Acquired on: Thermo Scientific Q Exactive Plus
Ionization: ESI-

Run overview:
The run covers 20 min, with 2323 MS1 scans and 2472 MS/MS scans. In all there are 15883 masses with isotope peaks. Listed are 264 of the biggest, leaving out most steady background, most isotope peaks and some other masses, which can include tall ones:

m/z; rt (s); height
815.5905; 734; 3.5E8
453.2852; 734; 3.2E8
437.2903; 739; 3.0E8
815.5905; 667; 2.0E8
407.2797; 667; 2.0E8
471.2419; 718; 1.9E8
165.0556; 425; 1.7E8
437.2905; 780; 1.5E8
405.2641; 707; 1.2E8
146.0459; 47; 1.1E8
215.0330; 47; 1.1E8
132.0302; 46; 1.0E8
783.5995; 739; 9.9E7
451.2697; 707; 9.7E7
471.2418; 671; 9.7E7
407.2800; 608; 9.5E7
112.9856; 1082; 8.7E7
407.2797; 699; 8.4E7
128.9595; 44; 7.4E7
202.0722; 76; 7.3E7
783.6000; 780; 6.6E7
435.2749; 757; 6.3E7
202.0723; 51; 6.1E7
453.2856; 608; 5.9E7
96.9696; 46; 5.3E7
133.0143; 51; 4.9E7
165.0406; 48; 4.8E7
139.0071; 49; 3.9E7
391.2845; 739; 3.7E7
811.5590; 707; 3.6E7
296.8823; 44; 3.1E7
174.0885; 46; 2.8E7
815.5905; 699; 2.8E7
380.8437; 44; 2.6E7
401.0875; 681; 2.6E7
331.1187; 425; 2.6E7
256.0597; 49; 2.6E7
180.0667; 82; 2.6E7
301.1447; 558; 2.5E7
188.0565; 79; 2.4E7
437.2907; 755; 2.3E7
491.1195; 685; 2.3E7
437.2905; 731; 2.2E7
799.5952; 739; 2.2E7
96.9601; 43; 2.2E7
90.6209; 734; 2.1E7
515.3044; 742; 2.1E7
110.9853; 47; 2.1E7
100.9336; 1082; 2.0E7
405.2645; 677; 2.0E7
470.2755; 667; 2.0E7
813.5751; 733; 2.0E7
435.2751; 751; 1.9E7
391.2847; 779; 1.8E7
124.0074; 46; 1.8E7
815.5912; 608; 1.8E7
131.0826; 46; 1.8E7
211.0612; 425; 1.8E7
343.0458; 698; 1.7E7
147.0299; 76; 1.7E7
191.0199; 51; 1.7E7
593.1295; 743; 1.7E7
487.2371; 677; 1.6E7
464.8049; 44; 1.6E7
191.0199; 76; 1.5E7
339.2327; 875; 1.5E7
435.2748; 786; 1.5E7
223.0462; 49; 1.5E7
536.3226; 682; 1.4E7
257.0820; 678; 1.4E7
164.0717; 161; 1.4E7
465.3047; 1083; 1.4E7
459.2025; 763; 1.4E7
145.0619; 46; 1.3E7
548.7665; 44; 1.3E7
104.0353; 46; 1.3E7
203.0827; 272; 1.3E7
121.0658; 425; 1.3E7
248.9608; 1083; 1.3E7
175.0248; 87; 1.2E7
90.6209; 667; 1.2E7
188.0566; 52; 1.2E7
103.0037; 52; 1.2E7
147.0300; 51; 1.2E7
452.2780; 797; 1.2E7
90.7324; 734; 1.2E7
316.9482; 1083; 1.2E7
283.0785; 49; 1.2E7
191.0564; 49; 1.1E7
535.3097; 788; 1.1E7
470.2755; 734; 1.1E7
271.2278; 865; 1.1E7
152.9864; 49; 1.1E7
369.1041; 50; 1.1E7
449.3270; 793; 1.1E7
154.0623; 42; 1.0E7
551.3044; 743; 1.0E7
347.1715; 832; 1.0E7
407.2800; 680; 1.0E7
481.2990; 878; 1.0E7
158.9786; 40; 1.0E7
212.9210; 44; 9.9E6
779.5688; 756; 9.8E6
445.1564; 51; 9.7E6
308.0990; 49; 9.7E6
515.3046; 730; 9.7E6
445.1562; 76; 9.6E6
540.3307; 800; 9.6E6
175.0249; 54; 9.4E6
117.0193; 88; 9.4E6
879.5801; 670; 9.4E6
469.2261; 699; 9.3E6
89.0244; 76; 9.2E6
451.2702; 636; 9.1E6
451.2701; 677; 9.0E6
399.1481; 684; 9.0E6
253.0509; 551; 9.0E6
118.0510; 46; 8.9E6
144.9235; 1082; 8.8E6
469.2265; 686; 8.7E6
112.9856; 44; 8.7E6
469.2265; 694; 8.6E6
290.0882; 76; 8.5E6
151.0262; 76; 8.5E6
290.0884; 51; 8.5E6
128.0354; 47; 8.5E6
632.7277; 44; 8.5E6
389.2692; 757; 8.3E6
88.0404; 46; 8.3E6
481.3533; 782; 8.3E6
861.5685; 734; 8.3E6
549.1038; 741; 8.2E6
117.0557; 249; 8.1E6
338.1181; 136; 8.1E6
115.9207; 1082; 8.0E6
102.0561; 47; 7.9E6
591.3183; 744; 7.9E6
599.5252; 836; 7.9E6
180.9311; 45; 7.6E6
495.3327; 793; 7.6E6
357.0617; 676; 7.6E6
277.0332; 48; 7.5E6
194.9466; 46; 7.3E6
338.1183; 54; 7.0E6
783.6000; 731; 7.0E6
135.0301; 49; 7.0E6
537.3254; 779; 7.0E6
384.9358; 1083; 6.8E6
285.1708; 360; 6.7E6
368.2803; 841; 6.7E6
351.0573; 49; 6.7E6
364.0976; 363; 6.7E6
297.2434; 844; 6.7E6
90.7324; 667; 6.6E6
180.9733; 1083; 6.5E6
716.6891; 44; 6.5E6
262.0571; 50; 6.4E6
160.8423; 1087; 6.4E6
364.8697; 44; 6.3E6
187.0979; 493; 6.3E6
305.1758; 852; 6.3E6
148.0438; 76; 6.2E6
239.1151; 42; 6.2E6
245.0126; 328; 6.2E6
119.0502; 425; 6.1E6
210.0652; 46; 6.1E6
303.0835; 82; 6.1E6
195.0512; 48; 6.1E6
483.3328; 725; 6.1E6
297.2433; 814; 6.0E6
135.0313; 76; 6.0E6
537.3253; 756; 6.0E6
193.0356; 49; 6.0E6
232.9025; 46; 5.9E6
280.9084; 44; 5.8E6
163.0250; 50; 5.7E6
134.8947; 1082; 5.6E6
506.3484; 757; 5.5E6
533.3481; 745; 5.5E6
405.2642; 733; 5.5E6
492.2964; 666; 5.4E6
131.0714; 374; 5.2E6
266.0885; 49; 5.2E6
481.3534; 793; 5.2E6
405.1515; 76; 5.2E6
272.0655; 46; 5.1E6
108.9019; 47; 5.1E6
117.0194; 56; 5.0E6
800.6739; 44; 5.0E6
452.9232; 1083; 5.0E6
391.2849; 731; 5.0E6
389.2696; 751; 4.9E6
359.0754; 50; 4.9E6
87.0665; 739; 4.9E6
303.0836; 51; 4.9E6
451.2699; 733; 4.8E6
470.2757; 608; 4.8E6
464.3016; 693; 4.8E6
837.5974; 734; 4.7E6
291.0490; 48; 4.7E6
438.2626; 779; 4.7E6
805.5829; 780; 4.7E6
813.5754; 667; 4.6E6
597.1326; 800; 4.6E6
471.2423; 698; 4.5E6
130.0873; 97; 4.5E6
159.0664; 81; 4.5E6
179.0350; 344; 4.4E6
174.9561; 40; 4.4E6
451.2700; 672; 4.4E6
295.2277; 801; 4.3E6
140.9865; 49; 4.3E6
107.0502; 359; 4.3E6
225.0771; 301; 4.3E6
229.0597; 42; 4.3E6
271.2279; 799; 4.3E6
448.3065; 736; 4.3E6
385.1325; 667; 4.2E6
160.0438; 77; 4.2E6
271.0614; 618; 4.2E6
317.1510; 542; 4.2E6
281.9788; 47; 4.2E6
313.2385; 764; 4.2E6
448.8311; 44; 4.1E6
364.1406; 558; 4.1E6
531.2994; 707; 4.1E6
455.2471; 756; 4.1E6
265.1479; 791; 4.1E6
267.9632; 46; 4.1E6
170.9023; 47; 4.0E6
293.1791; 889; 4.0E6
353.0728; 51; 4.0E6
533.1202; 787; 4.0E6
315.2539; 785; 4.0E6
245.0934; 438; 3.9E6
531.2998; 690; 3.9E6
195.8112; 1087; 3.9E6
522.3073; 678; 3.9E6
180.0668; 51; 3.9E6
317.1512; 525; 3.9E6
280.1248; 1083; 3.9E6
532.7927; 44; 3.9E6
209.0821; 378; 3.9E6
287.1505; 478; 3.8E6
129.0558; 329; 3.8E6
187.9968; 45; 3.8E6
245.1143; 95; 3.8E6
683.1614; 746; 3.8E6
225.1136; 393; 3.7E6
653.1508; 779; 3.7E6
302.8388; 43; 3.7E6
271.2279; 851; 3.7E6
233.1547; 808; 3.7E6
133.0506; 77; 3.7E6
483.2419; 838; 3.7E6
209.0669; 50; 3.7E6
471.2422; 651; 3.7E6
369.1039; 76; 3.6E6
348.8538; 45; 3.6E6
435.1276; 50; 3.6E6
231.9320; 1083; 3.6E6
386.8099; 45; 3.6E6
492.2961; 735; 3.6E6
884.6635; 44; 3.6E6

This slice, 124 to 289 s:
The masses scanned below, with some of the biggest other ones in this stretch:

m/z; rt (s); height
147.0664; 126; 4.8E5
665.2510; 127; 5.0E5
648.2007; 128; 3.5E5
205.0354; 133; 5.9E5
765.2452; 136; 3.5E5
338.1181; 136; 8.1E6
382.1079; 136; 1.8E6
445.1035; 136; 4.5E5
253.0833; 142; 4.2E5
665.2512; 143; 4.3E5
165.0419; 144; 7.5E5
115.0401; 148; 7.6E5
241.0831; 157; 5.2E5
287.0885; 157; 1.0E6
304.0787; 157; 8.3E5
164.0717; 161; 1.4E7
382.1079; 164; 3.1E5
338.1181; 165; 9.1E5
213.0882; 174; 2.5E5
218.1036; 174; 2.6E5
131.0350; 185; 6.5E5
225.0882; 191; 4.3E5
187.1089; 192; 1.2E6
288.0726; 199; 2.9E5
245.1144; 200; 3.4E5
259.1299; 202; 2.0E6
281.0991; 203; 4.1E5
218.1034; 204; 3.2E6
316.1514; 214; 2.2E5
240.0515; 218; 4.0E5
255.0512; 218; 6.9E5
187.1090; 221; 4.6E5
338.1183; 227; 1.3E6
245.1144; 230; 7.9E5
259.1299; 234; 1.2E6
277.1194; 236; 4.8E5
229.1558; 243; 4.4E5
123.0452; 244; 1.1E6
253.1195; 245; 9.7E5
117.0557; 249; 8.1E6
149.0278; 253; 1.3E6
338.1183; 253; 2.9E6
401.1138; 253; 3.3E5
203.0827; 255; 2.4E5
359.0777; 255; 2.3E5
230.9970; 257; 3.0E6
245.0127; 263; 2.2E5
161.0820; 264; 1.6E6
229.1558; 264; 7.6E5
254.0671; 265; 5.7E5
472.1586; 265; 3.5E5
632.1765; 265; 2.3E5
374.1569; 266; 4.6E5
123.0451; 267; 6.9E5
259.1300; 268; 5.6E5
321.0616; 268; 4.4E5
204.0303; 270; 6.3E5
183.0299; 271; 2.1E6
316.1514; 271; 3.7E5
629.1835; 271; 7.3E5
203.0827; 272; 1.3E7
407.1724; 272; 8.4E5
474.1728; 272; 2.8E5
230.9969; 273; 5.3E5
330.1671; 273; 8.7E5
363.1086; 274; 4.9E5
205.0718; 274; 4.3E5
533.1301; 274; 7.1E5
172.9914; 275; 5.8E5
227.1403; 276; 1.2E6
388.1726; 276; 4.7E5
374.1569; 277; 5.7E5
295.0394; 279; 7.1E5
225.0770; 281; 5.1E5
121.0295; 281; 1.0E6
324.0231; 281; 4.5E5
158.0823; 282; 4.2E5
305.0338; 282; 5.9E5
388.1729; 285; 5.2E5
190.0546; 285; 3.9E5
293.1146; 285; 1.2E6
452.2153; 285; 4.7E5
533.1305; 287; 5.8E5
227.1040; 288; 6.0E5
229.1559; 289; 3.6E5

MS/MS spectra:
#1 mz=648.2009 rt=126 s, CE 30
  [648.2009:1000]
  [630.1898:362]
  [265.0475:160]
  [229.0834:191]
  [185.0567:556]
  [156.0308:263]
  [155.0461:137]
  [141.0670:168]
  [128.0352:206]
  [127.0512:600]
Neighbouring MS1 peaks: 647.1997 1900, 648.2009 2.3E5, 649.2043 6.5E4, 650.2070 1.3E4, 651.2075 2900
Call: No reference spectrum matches. Tentative formulas, best first: C27H33F3N3O12- 0.50. Precursor loses H2O to 630.1898.

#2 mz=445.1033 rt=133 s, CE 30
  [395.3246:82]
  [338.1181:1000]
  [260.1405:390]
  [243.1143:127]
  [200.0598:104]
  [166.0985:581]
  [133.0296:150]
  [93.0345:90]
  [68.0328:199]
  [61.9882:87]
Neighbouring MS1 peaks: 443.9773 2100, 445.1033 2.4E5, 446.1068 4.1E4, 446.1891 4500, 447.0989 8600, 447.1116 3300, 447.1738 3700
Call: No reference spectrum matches. Tentative formulas, best first: C16H21N4O9S- 0.62. Top candidate: [M-H]- of C16H22N4O9S. If C16H21N4O9S-: assigned product ions: 338.1181 C15H20N3O4S-, 260.1405 C14H18N3O2-, 243.1143 C14H15N2O2-, 200.0598 C5H14NO5S-, 166.0985 C8H12N3O-, 133.0296 C8H5O2-, 93.0345 C6H5O-.

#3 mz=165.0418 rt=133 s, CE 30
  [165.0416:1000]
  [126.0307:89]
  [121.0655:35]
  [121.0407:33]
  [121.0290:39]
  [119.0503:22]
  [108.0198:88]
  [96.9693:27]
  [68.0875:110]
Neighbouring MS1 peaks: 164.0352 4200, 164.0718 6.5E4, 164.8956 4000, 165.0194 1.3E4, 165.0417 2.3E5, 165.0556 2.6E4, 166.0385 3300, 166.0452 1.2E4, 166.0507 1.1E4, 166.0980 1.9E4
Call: Likely 1-Methylxanthine, Cn1c(=O)[nH]c2nc[nH]c2c1=O (C6H6N4O2, [M-H]-).

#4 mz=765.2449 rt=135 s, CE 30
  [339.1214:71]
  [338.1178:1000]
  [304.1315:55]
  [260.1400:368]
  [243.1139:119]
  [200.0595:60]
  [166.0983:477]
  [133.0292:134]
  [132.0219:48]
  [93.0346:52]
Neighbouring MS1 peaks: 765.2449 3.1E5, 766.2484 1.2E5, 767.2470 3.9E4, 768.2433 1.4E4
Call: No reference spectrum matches. Formula: undetermined.

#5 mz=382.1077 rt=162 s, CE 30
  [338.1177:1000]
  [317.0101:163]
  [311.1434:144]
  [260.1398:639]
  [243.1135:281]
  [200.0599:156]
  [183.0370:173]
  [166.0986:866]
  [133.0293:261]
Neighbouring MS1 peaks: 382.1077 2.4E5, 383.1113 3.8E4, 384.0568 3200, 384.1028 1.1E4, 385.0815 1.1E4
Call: Ion C16H20N3O6S-, likely [M-H]- of C16H21N3O6S; structure open.
Assigned peaks:
- m/z 338.1177 C15H20N3O4S- loss of CO2
- m/z 260.1398 C14H18N3O2-
- m/z 243.1135 C14H15N2O2-
- m/z 200.0599 C5H14NO5S-
- m/z 166.0986 C8H12N3O-
- m/z 133.0293 C8H5O2-
Candidates for C16H21N3O6S [M-H]-, with the chance of each:
- CC(C)(S)C(N=CC(NC(=O)C(N)c1ccc(O)cc1)C(=O)O)C(=O)O (0.26)
- amoxicilloic acid, CC1(C)SC(C(NC(=O)C(N)c2ccc(O)cc2)C(=O)O)NC1C(=O)O (0.26)
- something else (0.48)

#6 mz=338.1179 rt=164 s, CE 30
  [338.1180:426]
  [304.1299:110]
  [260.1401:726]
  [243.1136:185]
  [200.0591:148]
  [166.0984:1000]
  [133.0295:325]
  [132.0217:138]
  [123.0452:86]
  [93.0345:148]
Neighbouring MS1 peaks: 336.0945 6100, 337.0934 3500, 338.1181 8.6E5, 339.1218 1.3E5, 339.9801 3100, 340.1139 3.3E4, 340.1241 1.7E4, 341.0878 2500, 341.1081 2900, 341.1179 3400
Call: Composition C15H20N3O4S-; not identified further.
Assigned peaks:
- m/z 338.1180 precursor
- m/z 304.1299 C15H18N3O4- loss of H2S
- m/z 260.1401 C14H18N3O2- loss of CH2O2S
- m/z 243.1136 C14H15N2O2- loss of CH5NO2S
- m/z 200.0591 C11H8N2O2-•
- m/z 166.0984 C8H12N3O-
- m/z 133.0295 C8H5O2-
- m/z 123.0452 C7H7O2-
- m/z 93.0345 C6H5O-

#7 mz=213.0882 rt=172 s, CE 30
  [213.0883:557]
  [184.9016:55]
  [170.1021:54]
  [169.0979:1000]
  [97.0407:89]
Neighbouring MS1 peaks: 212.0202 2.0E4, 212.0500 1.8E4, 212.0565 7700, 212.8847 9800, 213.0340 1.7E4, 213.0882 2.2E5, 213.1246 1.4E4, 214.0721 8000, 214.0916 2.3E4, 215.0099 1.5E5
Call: Ion C9H13N2O4-, likely [M-H]- of C9H14N2O4; structure open.
Assigned peaks:
- m/z 213.0883 precursor
- m/z 169.0979 C8H13N2O2- loss of CO2
- m/z 97.0407 C4H5N2O-

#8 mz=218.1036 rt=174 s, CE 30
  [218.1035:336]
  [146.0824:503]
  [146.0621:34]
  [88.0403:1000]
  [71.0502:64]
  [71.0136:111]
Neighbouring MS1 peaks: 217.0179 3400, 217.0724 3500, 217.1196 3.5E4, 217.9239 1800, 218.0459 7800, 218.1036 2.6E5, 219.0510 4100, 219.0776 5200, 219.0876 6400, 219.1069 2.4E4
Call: C9H17NO5, seen as [M-H]-; assigned to pantothenic acid, CC(C)(CO)C(O)C(=O)NCCC(=O)O.
Assigned peaks:
- m/z 218.1035 precursor
- m/z 146.0824 C6H12NO3- (*NC(=O)C(O)C(C)(C)CO)
- m/z 88.0403 C3H6NO2-
- m/z 71.0502 C4H7O- (*C(C)(C)CO)
- m/z 71.0136 C3H3O2-
Candidates for C9H17NO5 [M-H]-, with the chance of each:
- pantothenic acid, CC(C)(CO)C(O)C(=O)NCCC(=O)O (0.97)
- something else (0.03)

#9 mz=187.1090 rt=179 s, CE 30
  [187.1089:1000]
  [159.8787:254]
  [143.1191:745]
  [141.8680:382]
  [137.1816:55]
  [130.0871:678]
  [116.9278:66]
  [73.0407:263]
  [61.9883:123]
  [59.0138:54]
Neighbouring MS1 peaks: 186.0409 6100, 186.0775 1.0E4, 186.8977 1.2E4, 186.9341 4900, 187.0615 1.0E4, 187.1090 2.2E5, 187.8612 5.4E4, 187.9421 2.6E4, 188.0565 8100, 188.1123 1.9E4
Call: Composition C8H15N2O3-; not identified further. Class: Carboxylic acids and derivatives.
Assigned peaks:
- m/z 187.1089 precursor
- m/z 143.1191 C7H15N2O- loss of CO2
- m/z 130.0871 C6H12NO2- loss of C2H3NO
- m/z 73.0407 C2H5N2O-
- m/z 59.0138 C2H3O2-

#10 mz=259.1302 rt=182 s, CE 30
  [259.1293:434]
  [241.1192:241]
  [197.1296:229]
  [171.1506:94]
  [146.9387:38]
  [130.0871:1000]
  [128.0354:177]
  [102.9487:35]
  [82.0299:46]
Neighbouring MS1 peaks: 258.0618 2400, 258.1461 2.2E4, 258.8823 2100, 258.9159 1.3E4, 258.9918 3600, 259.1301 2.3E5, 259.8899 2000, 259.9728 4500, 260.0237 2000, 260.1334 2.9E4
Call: Ion C11H19N2O5-, likely [M-H]- of C11H20N2O5; structure open.
Assigned peaks:
- m/z 259.1293 precursor
- m/z 241.1192 C11H17N2O4- loss of H2O
- m/z 197.1296 C10H17N2O2- loss of CH2O3
- m/z 171.1506 C9H19N2O- loss of C2O4
- m/z 130.0871 C6H12NO2-
- m/z 128.0354 C5H6NO3-
- m/z 82.0299 C4H4NO-
Candidates for C11H20N2O5 [M-H]-, with the chance of each:
- Glu-Leu, CC(C)CC(NC(=O)C(N)CCC(=O)O)C(=O)O (0.18)
- glutamylisoleucine, CCC(C)C(NC(=O)C(N)CCC(=O)O)C(=O)O (0.11)
- something else (0.71)

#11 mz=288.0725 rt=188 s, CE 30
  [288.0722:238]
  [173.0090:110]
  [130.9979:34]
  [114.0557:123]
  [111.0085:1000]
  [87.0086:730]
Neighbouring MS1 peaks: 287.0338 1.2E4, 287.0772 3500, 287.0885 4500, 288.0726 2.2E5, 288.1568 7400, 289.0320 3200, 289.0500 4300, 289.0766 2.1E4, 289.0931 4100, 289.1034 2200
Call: Ion C11H14NO8-, likely [M-H]- of C11H15NO8; structure open.
Assigned peaks:
- m/z 288.0722 precursor
- m/z 173.0090 C6H5O6-
- m/z 114.0557 C5H8NO2-
- m/z 111.0085 C5H3O3-
- m/z 87.0086 C3H3O3-
Candidates for C11H15NO8 [M-H]-, with the chance of each:
- O=C(O)CC(O)(CC(=O)N1CCCC1C(=O)O)C(=O)O (in silico) (0.05)
- O=C(O)CC(O)(CC(=O)OC(=O)C1CCCN1)C(=O)O (in silico) (0.04)
- C=CC(=O)NCCOC(=O)CC(O)(CC(=O)O)C(=O)O (in silico) (0.03)
- something else (0.88)

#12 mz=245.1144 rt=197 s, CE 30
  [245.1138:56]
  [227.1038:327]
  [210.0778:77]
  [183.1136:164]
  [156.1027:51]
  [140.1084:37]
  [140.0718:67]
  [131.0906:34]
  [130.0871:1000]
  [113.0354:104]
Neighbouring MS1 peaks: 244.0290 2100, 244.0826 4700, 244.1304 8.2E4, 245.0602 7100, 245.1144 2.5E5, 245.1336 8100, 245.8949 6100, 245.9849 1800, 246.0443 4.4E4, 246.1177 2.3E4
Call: Ion C10H17N2O5-, likely [M-H]- of C10H18N2O5; structure open.
Assigned peaks:
- m/z 245.1138 precursor
- m/z 227.1038 C10H15N2O4- loss of H2O
- m/z 210.0778 C10H12NO4- loss of H2O + NH3
- m/z 183.1136 C9H15N2O2- loss of CH2O3
- m/z 156.1027 C8H14NO2- loss of C2H3NO3
- m/z 140.0718 C7H10NO2-
- m/z 130.0871 C6H12NO2-
- m/z 113.0354 C4H5N2O2-
Candidates for C10H18N2O5 [M-H]-, with the chance of each:
- aspartylleucine, CC(C)CC(NC(=O)C(N)CC(=O)O)C(=O)O (0.16)
- Asp-Ile, CCC(C)C(NC(=O)C(N)CC(=O)O)C(=O)O (0.14)
- something else (0.70)

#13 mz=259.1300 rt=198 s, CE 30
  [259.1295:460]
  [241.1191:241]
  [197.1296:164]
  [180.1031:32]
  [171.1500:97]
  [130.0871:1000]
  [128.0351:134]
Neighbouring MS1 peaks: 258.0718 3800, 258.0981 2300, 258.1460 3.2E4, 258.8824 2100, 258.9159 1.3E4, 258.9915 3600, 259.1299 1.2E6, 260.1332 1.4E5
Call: Tentatively Leu-Glu, CC(C)CC(N)C(=O)NC(CCC(=O)O)C(=O)O or a related isomer (C11H20N2O5, [M-H]-).
Assigned peaks:
- m/z 259.1295 precursor
- m/z 241.1191 C11H17N2O4- loss of H2O
- m/z 197.1296 C10H17N2O2- loss of CH2O3
- m/z 171.1500 C9H19N2O- loss of C2O4
- m/z 130.0871 C6H12NO2-
- m/z 128.0351 C5H6NO3-
Candidates for C11H20N2O5 [M-H]-, with the chance of each:
- Leu-Glu, CC(C)CC(N)C(=O)NC(CCC(=O)O)C(=O)O (0.10)
- Isoleucylglutamate, CCC(C)C(N)C(=O)NC(CCC(=O)O)C(=O)O (0.07)
- something else (0.83)

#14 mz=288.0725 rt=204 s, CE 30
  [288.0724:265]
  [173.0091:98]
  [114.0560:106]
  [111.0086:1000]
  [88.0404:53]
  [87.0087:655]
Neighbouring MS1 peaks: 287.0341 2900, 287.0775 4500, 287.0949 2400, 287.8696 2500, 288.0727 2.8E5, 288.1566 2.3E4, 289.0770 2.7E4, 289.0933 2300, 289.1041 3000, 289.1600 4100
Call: Ion C11H14NO8-, likely [M-H]- of C11H15NO8; structure open.
Assigned peaks:
- m/z 288.0724 precursor
- m/z 173.0091 C6H5O6-
- m/z 114.0560 C5H8NO2-
- m/z 111.0086 C5H3O3-
- m/z 88.0404 C3H6NO2-
- m/z 87.0087 C3H3O3-
Candidates for C11H15NO8 [M-H]-, with the chance of each:
- O=C(O)CC(O)(CC(=O)N1CCCC1C(=O)O)C(=O)O (in silico) (0.05)
- O=C(O)CC(O)(CC(=O)OC(=O)C1CCCN1)C(=O)O (in silico) (0.04)
- C=CC(=O)NCCOC(=O)CC(O)(CC(=O)O)C(=O)O (in silico) (0.03)
- something else (0.88)

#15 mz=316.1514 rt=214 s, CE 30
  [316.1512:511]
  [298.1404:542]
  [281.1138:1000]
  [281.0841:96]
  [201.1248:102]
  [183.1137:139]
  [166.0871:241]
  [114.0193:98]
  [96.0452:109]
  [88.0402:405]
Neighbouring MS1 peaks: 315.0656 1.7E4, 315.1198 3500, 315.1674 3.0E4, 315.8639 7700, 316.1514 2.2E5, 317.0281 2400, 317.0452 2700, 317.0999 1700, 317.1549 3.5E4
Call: Ion C13H22N3O6-, likely [M-H]- of C13H23N3O6; structure open.
Assigned peaks:
- m/z 316.1512 precursor
- m/z 298.1404 C13H20N3O5- loss of H2O
- m/z 281.1138 C13H17N2O5- loss of H2O + NH3
- m/z 201.1248 C9H17N2O3-
- m/z 183.1137 C9H15N2O2-
- m/z 166.0871 C9H12NO2-
- m/z 114.0193 C4H4NO3-
- m/z 96.0452 C5H6NO-
- m/z 88.0402 C3H6NO2-

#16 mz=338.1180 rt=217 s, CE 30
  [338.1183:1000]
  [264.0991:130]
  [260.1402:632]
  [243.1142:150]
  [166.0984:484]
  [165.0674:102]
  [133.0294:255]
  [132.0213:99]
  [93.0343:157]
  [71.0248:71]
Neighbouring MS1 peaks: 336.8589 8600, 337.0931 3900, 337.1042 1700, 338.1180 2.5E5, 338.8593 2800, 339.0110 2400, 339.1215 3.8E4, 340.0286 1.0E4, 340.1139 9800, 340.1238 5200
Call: Tentatively CC1(C)SC(CNC(=O)C(N)c2ccc(O)cc2)NC1C(=O)O or a related isomer (C15H21N3O4S, [M-H]-).
Assigned peaks:
- m/z 338.1183 precursor
- m/z 264.0991 C12H14N3O4- loss of C3H6S
- m/z 260.1402 C14H18N3O2- loss of CH2O2S
- m/z 243.1142 C14H15N2O2- loss of CH5NO2S
- m/z 166.0984 C8H12N3O-
- m/z 165.0674 C8H9N2O2-
- m/z 133.0294 C8H5O2-
- m/z 93.0343 C6H5O-
- m/z 71.0248 C2H3N2O-
Candidates for C15H21N3O4S [M-H]-, with the chance of each:
- CC1(C)SC(CNC(=O)C(N)c2ccc(O)cc2)NC1C(=O)O (0.32)
- something else (0.68)

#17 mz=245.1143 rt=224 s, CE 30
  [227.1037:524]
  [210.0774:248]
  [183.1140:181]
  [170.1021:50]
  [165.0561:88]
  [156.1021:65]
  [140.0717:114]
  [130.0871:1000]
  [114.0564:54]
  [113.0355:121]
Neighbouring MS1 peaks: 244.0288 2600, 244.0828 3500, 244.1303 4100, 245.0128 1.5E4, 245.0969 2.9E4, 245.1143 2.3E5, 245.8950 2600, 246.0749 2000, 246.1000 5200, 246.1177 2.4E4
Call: Ion C10H17N2O5-, likely [M-H]- of C10H18N2O5; structure open.
Assigned peaks:
- m/z 227.1037 C10H15N2O4- loss of H2O
- m/z 210.0774 C10H12NO4- loss of H2O + NH3
- m/z 183.1140 C9H15N2O2- loss of CH2O3
- m/z 165.0561 C9H9O3-
- m/z 156.1021 C8H14NO2- loss of C2H3NO3
- m/z 140.0717 C7H10NO2-
- m/z 130.0871 C6H12NO2-
- m/z 114.0564 C5H8NO2-
- m/z 113.0355 C4H5N2O2-
Candidates for C10H18N2O5 [M-H]-, with the chance of each:
- aspartylleucine, CC(C)CC(NC(=O)C(N)CC(=O)O)C(=O)O (0.16)
- Asp-Ile, CCC(C)C(NC(=O)C(N)CC(=O)O)C(=O)O (0.14)
- something else (0.70)

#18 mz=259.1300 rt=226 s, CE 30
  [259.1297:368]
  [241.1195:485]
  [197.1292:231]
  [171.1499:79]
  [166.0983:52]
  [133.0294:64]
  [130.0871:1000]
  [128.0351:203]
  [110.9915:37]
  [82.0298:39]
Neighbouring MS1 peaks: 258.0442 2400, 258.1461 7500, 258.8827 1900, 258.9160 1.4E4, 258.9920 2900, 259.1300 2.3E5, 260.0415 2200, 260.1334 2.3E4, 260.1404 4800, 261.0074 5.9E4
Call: Composition C11H19N2O5-; not identified further.
Assigned peaks:
- m/z 259.1297 precursor
- m/z 241.1195 C11H17N2O4- loss of H2O
- m/z 197.1292 C10H17N2O2- loss of CH2O3
- m/z 171.1499 C9H19N2O- loss of C2O4
- m/z 133.0294 C8H5O2-
- m/z 130.0871 C6H12NO2-
- m/z 128.0351 C5H6NO3-

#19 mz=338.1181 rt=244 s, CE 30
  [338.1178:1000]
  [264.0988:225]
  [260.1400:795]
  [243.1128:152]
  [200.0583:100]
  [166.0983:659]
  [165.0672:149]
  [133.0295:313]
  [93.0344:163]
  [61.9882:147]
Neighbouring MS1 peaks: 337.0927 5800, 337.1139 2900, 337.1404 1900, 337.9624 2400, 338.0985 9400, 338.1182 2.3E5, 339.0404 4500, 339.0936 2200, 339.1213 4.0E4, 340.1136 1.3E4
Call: Composition C15H20N3O4S-; not identified further.
Assigned peaks:
- m/z 338.1178 precursor
- m/z 264.0988 C12H14N3O4- loss of C3H6S
- m/z 260.1400 C14H18N3O2- loss of CH2O2S
- m/z 243.1128 C14H15N2O2- loss of CH5NO2S
- m/z 200.0583 C11H8N2O2-•
- m/z 166.0983 C8H12N3O-
- m/z 165.0672 C8H9N2O2-
- m/z 133.0295 C8H5O2-
- m/z 93.0344 C6H5O-

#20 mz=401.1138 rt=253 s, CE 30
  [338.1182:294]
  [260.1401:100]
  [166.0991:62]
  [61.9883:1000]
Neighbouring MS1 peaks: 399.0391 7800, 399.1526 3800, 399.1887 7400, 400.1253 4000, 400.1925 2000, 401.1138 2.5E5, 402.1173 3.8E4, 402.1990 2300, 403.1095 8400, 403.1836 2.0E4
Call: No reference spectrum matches. Tentative formulas, best first: C15H21N4O7S- 0.71. If C15H21N4O7S-: assigned ions: 260.1401 C14H18N3O2-, 166.0991 C8H12N3O-.

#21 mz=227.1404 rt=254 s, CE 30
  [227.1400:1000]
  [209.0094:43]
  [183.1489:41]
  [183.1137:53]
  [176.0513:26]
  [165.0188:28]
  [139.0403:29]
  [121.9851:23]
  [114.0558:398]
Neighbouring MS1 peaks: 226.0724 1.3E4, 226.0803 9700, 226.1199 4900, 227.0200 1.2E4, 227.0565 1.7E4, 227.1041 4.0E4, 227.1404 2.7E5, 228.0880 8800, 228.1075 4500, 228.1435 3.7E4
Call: Ion C11H19N2O3-, likely [M-H]- of C11H20N2O3; structure open.
Assigned peaks:
- m/z 227.1400 precursor
- m/z 183.1137 C9H15N2O2- loss of C2H4O
- m/z 139.0403 C7H7O3- loss of C4H12N2
- m/z 114.0558 C5H8NO2-
Candidates for C11H20N2O3 [M-H]-, with the chance of each:
- Leucylproline, CC(C)CC(N)C(=O)N1CCCC1C(=O)O (0.13)
- H-Ile-Pro-OH, CCC(C)C(N)C(=O)N1CCCC1C(=O)O (0.08)
- something else (0.79)

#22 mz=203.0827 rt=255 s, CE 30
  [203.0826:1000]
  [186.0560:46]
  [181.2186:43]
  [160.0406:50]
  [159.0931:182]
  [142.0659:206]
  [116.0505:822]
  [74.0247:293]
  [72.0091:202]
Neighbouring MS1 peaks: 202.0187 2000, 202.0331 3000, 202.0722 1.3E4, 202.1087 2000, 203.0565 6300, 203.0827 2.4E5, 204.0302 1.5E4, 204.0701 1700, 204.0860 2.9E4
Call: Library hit: Tryptophan; C11H12N2O2; [M-H]-; NC(Cc1c[nH]c2ccccc12)C(=O)O.
Assigned peaks:
- m/z 203.0826 precursor
- m/z 186.0560 C11H8NO2- loss of NH3
- m/z 159.0931 C10H11N2- loss of CO2
- m/z 142.0659 C10H8N- loss of CH3NO2
- m/z 116.0505 C8H6N- (*c1c[nH]c2ccccc12)
- m/z 74.0247 C2H4NO2- glycinate
- m/z 72.0091 C2H2NO2-

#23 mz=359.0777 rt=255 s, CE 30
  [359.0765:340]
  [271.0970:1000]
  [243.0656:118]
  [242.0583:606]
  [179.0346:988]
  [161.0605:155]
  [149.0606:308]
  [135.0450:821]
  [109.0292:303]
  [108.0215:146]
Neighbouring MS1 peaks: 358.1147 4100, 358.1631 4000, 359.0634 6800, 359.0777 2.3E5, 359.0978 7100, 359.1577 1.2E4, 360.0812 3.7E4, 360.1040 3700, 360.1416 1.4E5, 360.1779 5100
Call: Composition C18H15O8-; not identified further.
Assigned peaks:
- m/z 359.0765 precursor
- m/z 271.0970 C16H15O4- loss of C2O4
- m/z 243.0656 C14H11O4-
- m/z 242.0583 C14H10O4-•
- m/z 179.0346 C9H7O4-
- m/z 161.0605 C10H9O2-
- m/z 149.0606 C9H9O2-
- m/z 135.0450 C8H7O2-
- m/z 109.0292 C6H5O2-
- m/z 108.0215 C6H4O2-•

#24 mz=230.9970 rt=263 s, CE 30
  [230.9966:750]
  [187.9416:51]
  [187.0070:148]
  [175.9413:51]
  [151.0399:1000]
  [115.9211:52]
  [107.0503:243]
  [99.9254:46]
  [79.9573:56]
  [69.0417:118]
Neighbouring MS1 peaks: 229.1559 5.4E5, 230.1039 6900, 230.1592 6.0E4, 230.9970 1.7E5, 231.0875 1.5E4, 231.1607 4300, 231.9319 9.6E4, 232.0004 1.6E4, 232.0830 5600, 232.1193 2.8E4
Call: Ion C8H7O6S-, likely [M-H]- of C8H8O6S; structure open.
Assigned peaks:
- m/z 230.9966 precursor
- m/z 187.0070 C7H7O4S- loss of CO2
- m/z 151.0399 C8H7O3- loss of SO3
- m/z 107.0503 C7H7O-
Candidates for C8H8O6S [M-H]-, with the chance of each:
- 2-[4-(sulfooxy)phenyl]acetic acid, O=C(O)Cc1ccc(OS(=O)(=O)O)cc1 (0.29)
- 3-Hydroxyphenylaceitic acid sulfate, O=C(O)Cc1cccc(OS(=O)(=O)O)c1 (0.04)
- something else (0.67)

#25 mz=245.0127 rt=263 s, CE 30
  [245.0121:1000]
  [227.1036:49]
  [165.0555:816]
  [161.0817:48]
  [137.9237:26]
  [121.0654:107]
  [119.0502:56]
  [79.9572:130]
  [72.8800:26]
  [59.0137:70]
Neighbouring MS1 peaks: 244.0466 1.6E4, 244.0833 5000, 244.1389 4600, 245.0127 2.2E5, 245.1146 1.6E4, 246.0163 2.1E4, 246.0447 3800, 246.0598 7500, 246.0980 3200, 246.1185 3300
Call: Ion C9H9O6S-, likely [M-H]- of C9H10O6S; structure open.
Assigned peaks:
- m/z 245.0121 precursor
- m/z 165.0555 C9H9O3- loss of SO3
- m/z 121.0654 C8H9O-
- m/z 119.0502 C8H7O-
- m/z 59.0137 C2H3O2-
Candidates for C9H10O6S [M-H]-, with the chance of each:
- 2-[4-(sulfooxy)phenyl]propanoic acid, CC(C(=O)O)c1ccc(OS(=O)(=O)O)cc1 (0.13)
- 3-[4-(sulfooxy)phenyl]propanoic acid, O=C(O)CCc1ccc(OS(=O)(=O)O)cc1 (0.12)
- 3-(3-Hydroxyphenyl)propionic acid sulfate, O=C(O)CCc1cccc(OS(=O)(=O)O)c1 (0.11)
- something else (0.64)

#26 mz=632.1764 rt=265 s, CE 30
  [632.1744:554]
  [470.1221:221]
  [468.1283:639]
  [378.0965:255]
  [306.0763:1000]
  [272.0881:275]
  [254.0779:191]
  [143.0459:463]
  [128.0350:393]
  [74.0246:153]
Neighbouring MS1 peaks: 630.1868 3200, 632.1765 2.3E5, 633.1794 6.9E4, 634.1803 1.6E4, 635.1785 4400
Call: Tentative composition C25H34N3O14S-.
Assigned peaks:
- m/z 632.1744 precursor
- m/z 470.1221 C19H24N3O9S-
- m/z 378.0965 C13H20N3O8S-
- m/z 272.0881 C10H14N3O6-
- m/z 254.0779 C10H12N3O5-
- m/z 143.0459 C5H7N2O3-
- m/z 128.0350 C5H6NO3-
- m/z 74.0246 C2H4NO2-

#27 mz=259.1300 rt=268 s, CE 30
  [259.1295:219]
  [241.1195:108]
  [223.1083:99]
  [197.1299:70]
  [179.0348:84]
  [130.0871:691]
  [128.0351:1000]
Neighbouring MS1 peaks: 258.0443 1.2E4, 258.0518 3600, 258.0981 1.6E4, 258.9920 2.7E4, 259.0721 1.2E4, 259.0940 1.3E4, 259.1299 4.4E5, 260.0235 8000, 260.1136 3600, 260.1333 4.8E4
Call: Composition C11H19N2O5-; not identified further. Class: Carboxylic acids and derivatives.
Assigned peaks:
- m/z 259.1295 precursor
- m/z 241.1195 C11H17N2O4- loss of H2O
- m/z 223.1083 C11H15N2O3- loss of 2 H2O
- m/z 197.1299 C10H17N2O2- loss of CH2O3
- m/z 130.0871 C6H12NO2-
- m/z 128.0351 C5H6NO3-

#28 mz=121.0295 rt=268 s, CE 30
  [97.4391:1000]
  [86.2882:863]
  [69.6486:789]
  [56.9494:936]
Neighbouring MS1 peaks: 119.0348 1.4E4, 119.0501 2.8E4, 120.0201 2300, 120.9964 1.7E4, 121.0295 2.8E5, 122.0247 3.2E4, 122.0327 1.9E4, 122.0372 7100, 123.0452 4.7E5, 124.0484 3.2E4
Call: Composition C7H5O2-; not identified further. Possibly formed in the source. Much of the strong signal is not assigned to this ion.

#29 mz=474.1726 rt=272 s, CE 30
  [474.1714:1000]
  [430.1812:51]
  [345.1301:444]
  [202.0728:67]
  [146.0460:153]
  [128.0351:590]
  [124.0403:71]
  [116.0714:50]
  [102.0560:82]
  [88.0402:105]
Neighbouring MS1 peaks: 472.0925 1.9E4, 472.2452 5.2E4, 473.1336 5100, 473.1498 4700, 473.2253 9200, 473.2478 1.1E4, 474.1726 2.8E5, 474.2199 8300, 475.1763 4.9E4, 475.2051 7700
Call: Tentative composition C19H28N3O11-.
Assigned peaks:
- m/z 474.1714 precursor
- m/z 430.1812 C18H28N3O9- loss of CO2
- m/z 345.1301 C14H21N2O8-
- m/z 202.0728 C8H12NO5-
- m/z 146.0460 C5H8NO4-
- m/z 128.0351 C5H6NO3-
- m/z 124.0403 C6H6NO2-
- m/z 116.0714 C5H10NO2-
- m/z 102.0560 C4H8NO2-
- m/z 88.0402 C3H6NO2-

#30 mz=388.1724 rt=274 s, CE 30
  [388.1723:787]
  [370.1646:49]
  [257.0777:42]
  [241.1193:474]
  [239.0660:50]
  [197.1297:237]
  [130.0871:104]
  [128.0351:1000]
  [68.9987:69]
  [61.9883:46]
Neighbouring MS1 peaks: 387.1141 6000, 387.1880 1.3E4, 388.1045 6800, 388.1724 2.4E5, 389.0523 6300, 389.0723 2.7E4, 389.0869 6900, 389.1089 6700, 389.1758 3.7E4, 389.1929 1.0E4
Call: Tentatively CC(C)CC(NC(=O)CCC(N)C(=O)O)C(=O)NC(CCC(=O)O)C(=O)O or a related isomer (C16H27N3O8, [M-H]-). Class: Carboxylic acids and derivatives.
Assigned peaks:
- m/z 388.1723 precursor
- m/z 257.0777 C10H13N2O6-
- m/z 241.1193 C11H17N2O4-
- m/z 197.1297 C10H17N2O2-
- m/z 130.0871 C6H12NO2-
- m/z 128.0351 C5H6NO3-
- m/z 68.9987 C3HO2-

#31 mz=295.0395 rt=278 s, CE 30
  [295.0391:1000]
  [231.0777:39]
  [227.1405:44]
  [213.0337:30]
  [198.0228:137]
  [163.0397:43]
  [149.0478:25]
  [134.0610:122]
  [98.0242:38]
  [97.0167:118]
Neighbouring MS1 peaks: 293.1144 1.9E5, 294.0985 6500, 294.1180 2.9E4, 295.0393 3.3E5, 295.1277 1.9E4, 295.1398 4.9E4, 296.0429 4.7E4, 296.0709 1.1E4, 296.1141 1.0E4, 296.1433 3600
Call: Tentative composition C12H11N2O5S-.
Assigned peaks:
- m/z 295.0391 precursor
- m/z 231.0777 C12H11N2O3- loss of O2S
- m/z 213.0337 C8H9N2O3S- loss of C4H2O2
- m/z 198.0228 C8H8NO3S- loss of C4H3NO2
- m/z 163.0397 C9H7O3-
- m/z 149.0478 C8H7NO2-•
- m/z 134.0610 C8H8NO-
- m/z 98.0242 C4H4NO2-
- m/z 97.0167 C4H3NO2-•

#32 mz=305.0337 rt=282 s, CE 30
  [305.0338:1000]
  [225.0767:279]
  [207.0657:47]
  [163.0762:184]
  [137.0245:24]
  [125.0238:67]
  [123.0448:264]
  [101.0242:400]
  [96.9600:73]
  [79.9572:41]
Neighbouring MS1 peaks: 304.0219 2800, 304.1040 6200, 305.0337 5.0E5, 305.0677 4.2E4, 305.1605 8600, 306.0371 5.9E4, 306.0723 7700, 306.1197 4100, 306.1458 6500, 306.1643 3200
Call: Ion C11H13O8S-, likely [M-H]- of C11H14O8S; structure open. Class: Fatty Acyls.
Assigned peaks:
- m/z 305.0338 precursor
- m/z 225.0767 C11H13O5- loss of SO3
- m/z 207.0657 C11H11O4- loss of H2O4S
- m/z 163.0762 C10H11O2-
- m/z 137.0245 C7H5O3-
- m/z 125.0238 C6H5O3-
- m/z 123.0448 C7H7O2-
- m/z 101.0242 C4H5O3-
- m/z 96.9600 HO4S-
Candidates for C11H14O8S [M-H]-, with the chance of each:
- 4-Hydroxy-5-(3',4'-dihydroxyphenyl)-valeric acid 4'-sulfate, O=C(O)CCC(O)Cc1ccc(OS(=O)(=O)O)c(O)c1 (0.09)
- 4-hydroxy-5-(4-hydroxy-3-sulfooxyphenyl)pentanoic acid, O=C(O)CCC(O)Cc1ccc(O)c(OS(=O)(=O)O)c1 (0.07)
- something else (0.84)

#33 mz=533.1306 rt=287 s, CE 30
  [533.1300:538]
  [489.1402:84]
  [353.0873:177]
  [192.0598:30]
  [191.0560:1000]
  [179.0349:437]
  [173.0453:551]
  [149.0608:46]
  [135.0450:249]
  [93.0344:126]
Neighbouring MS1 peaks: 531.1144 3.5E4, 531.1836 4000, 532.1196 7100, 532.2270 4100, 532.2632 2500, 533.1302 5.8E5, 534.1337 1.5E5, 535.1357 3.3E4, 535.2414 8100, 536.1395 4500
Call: Ion C25H25O13-, likely [M-H]- of C25H26O13; structure open. Class: Organooxygen compounds.
Assigned peaks:
- m/z 533.1300 precursor
- m/z 489.1402 C24H25O11- loss of CO2
- m/z 353.0873 C16H17O9-
- m/z 191.0560 C7H11O6-
- m/z 179.0349 C9H7O4-
- m/z 173.0453 C7H9O5-
- m/z 149.0608 C9H9O2-
- m/z 135.0450 C8H7O2-
- m/z 93.0344 C6H5O-

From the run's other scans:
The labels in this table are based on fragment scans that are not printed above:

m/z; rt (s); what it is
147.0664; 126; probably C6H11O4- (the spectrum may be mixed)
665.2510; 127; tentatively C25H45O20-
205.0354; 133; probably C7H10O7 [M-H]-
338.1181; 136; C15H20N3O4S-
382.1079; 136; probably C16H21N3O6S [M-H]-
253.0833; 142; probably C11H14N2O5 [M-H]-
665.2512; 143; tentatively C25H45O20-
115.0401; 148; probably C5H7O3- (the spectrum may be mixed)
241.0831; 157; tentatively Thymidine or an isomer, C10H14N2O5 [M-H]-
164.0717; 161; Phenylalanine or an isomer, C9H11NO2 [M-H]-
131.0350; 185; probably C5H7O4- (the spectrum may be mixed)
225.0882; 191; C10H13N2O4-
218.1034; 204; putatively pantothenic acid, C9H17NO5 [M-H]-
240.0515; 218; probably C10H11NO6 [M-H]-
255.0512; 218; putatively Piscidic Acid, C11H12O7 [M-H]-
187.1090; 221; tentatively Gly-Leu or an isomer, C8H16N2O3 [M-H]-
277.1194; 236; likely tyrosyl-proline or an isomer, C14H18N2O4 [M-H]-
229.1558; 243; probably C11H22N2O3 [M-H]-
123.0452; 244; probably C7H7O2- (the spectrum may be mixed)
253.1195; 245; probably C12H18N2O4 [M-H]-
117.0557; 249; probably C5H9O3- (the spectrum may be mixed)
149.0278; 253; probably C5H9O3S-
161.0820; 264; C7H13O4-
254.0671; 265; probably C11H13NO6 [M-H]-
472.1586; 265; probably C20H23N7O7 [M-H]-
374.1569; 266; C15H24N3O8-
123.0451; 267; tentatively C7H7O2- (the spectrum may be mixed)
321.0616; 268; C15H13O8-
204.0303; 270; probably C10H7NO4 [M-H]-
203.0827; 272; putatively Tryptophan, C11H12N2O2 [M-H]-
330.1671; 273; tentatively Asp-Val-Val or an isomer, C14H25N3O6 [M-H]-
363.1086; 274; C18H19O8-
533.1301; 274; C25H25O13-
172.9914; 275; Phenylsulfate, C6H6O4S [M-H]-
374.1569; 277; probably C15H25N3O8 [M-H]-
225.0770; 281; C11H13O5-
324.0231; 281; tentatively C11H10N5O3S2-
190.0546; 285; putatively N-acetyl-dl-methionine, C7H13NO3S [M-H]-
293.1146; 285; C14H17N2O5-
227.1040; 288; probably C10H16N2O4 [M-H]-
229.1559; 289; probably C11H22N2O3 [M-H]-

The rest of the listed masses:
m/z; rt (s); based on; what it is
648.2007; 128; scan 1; unlabelled
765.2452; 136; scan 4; unlabelled
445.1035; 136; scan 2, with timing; probably [M+NO3]- of the molecule that gives 382.1079 (C16H21N3O6S)
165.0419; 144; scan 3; likely 1-Methylxanthine, C6H6N4O2 [M-H]-
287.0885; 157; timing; probably [M+HCOO]- of the molecule that gives 241.0831 (tentatively Thymidine or an isomer)
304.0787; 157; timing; probably [M+NO3]- of the molecule that gives 241.0831 (tentatively Thymidine or an isomer)
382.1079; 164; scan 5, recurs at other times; probably C16H21N3O6S [M-H]- (perhaps background, or a peak's tail)
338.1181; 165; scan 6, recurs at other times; C15H20N3O4S- (perhaps background, or a peak's tail)
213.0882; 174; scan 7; probably C9H14N2O4 [M-H]-
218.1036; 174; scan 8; pantothenic acid, C9H17NO5 [M-H]-
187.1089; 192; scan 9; C8H15N2O3-
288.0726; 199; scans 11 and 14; probably C11H15NO8 [M-H]-
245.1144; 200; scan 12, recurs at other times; probably C10H18N2O5 [M-H]- (perhaps background, or a peak's tail)
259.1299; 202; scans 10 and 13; tentatively Leu-Glu or an isomer, C11H20N2O5 [M-H]-
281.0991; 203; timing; probably [M+NO3]- of the molecule that gives 218.1034 (putatively pantothenic acid)
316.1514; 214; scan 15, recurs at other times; probably C13H23N3O6 [M-H]- (perhaps background, or a peak's tail)
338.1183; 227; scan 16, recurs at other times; tentatively CC1(C)SC(CNC(=O)C(N)c2ccc(O)cc2)NC1C(=O)O or an isomer, C15H21N3O4S [M-H]- (perhaps background, or a peak's tail)
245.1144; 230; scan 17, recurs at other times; probably C10H18N2O5 [M-H]- (perhaps background, or a peak's tail)
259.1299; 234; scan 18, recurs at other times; C11H19N2O5- (perhaps background, or a peak's tail)
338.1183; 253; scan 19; C15H20N3O4S-
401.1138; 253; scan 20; unlabelled
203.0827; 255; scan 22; putatively Tryptophan, C11H12N2O2 [M-H]-
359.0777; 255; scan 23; C18H15O8-
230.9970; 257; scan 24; probably C8H8O6S [M-H]-
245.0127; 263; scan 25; probably C9H10O6S [M-H]-
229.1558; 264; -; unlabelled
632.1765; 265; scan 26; tentatively C25H34N3O14S-
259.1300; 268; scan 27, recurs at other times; C11H19N2O5- (perhaps background, or a peak's tail)
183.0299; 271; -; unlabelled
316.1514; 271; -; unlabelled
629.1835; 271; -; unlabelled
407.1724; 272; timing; probably [2M-H]- of the molecule that gives 203.0827 (putatively Tryptophan)
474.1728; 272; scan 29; tentatively C19H28N3O11-
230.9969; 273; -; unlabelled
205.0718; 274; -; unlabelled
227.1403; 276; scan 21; probably C11H20N2O3 [M-H]-
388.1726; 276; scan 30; tentatively CC(C)CC(NC(=O)CCC(N)C(=O)O)C(=O)NC(CCC(=O)O)C(=O)O or an isomer, C16H27N3O8 [M-H]-
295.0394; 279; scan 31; tentatively C12H11N2O5S-
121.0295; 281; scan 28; probably C7H5O2- (the spectrum may be mixed)
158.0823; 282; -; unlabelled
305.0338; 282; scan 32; probably C11H14O8S [M-H]-
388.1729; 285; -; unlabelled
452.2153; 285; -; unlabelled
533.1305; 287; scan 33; probably C25H26O13 [M-H]-

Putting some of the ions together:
- At 136 s, 2 masses probably come from one molecule, C16H21N3O6S: 382.1079 [M-H]- and 445.1035 [M+NO3]-.
- At 157 s, 3 masses probably come from one molecule, tentatively Thymidine or an isomer (C10H14N2O5): 241.0831 [M-H]-, 287.0885 [M+HCOO]- and 304.0787 [M+NO3]-.
- At 204 s, 2 masses probably come from one molecule, putatively pantothenic acid (C9H17NO5): 218.1034 [M-H]- and 281.0991 [M+NO3]-.
- At 272 s, 2 masses probably come from one molecule, putatively Tryptophan (C11H12N2O2): 203.0827 [M-H]- and 407.1724 [2M-H]-.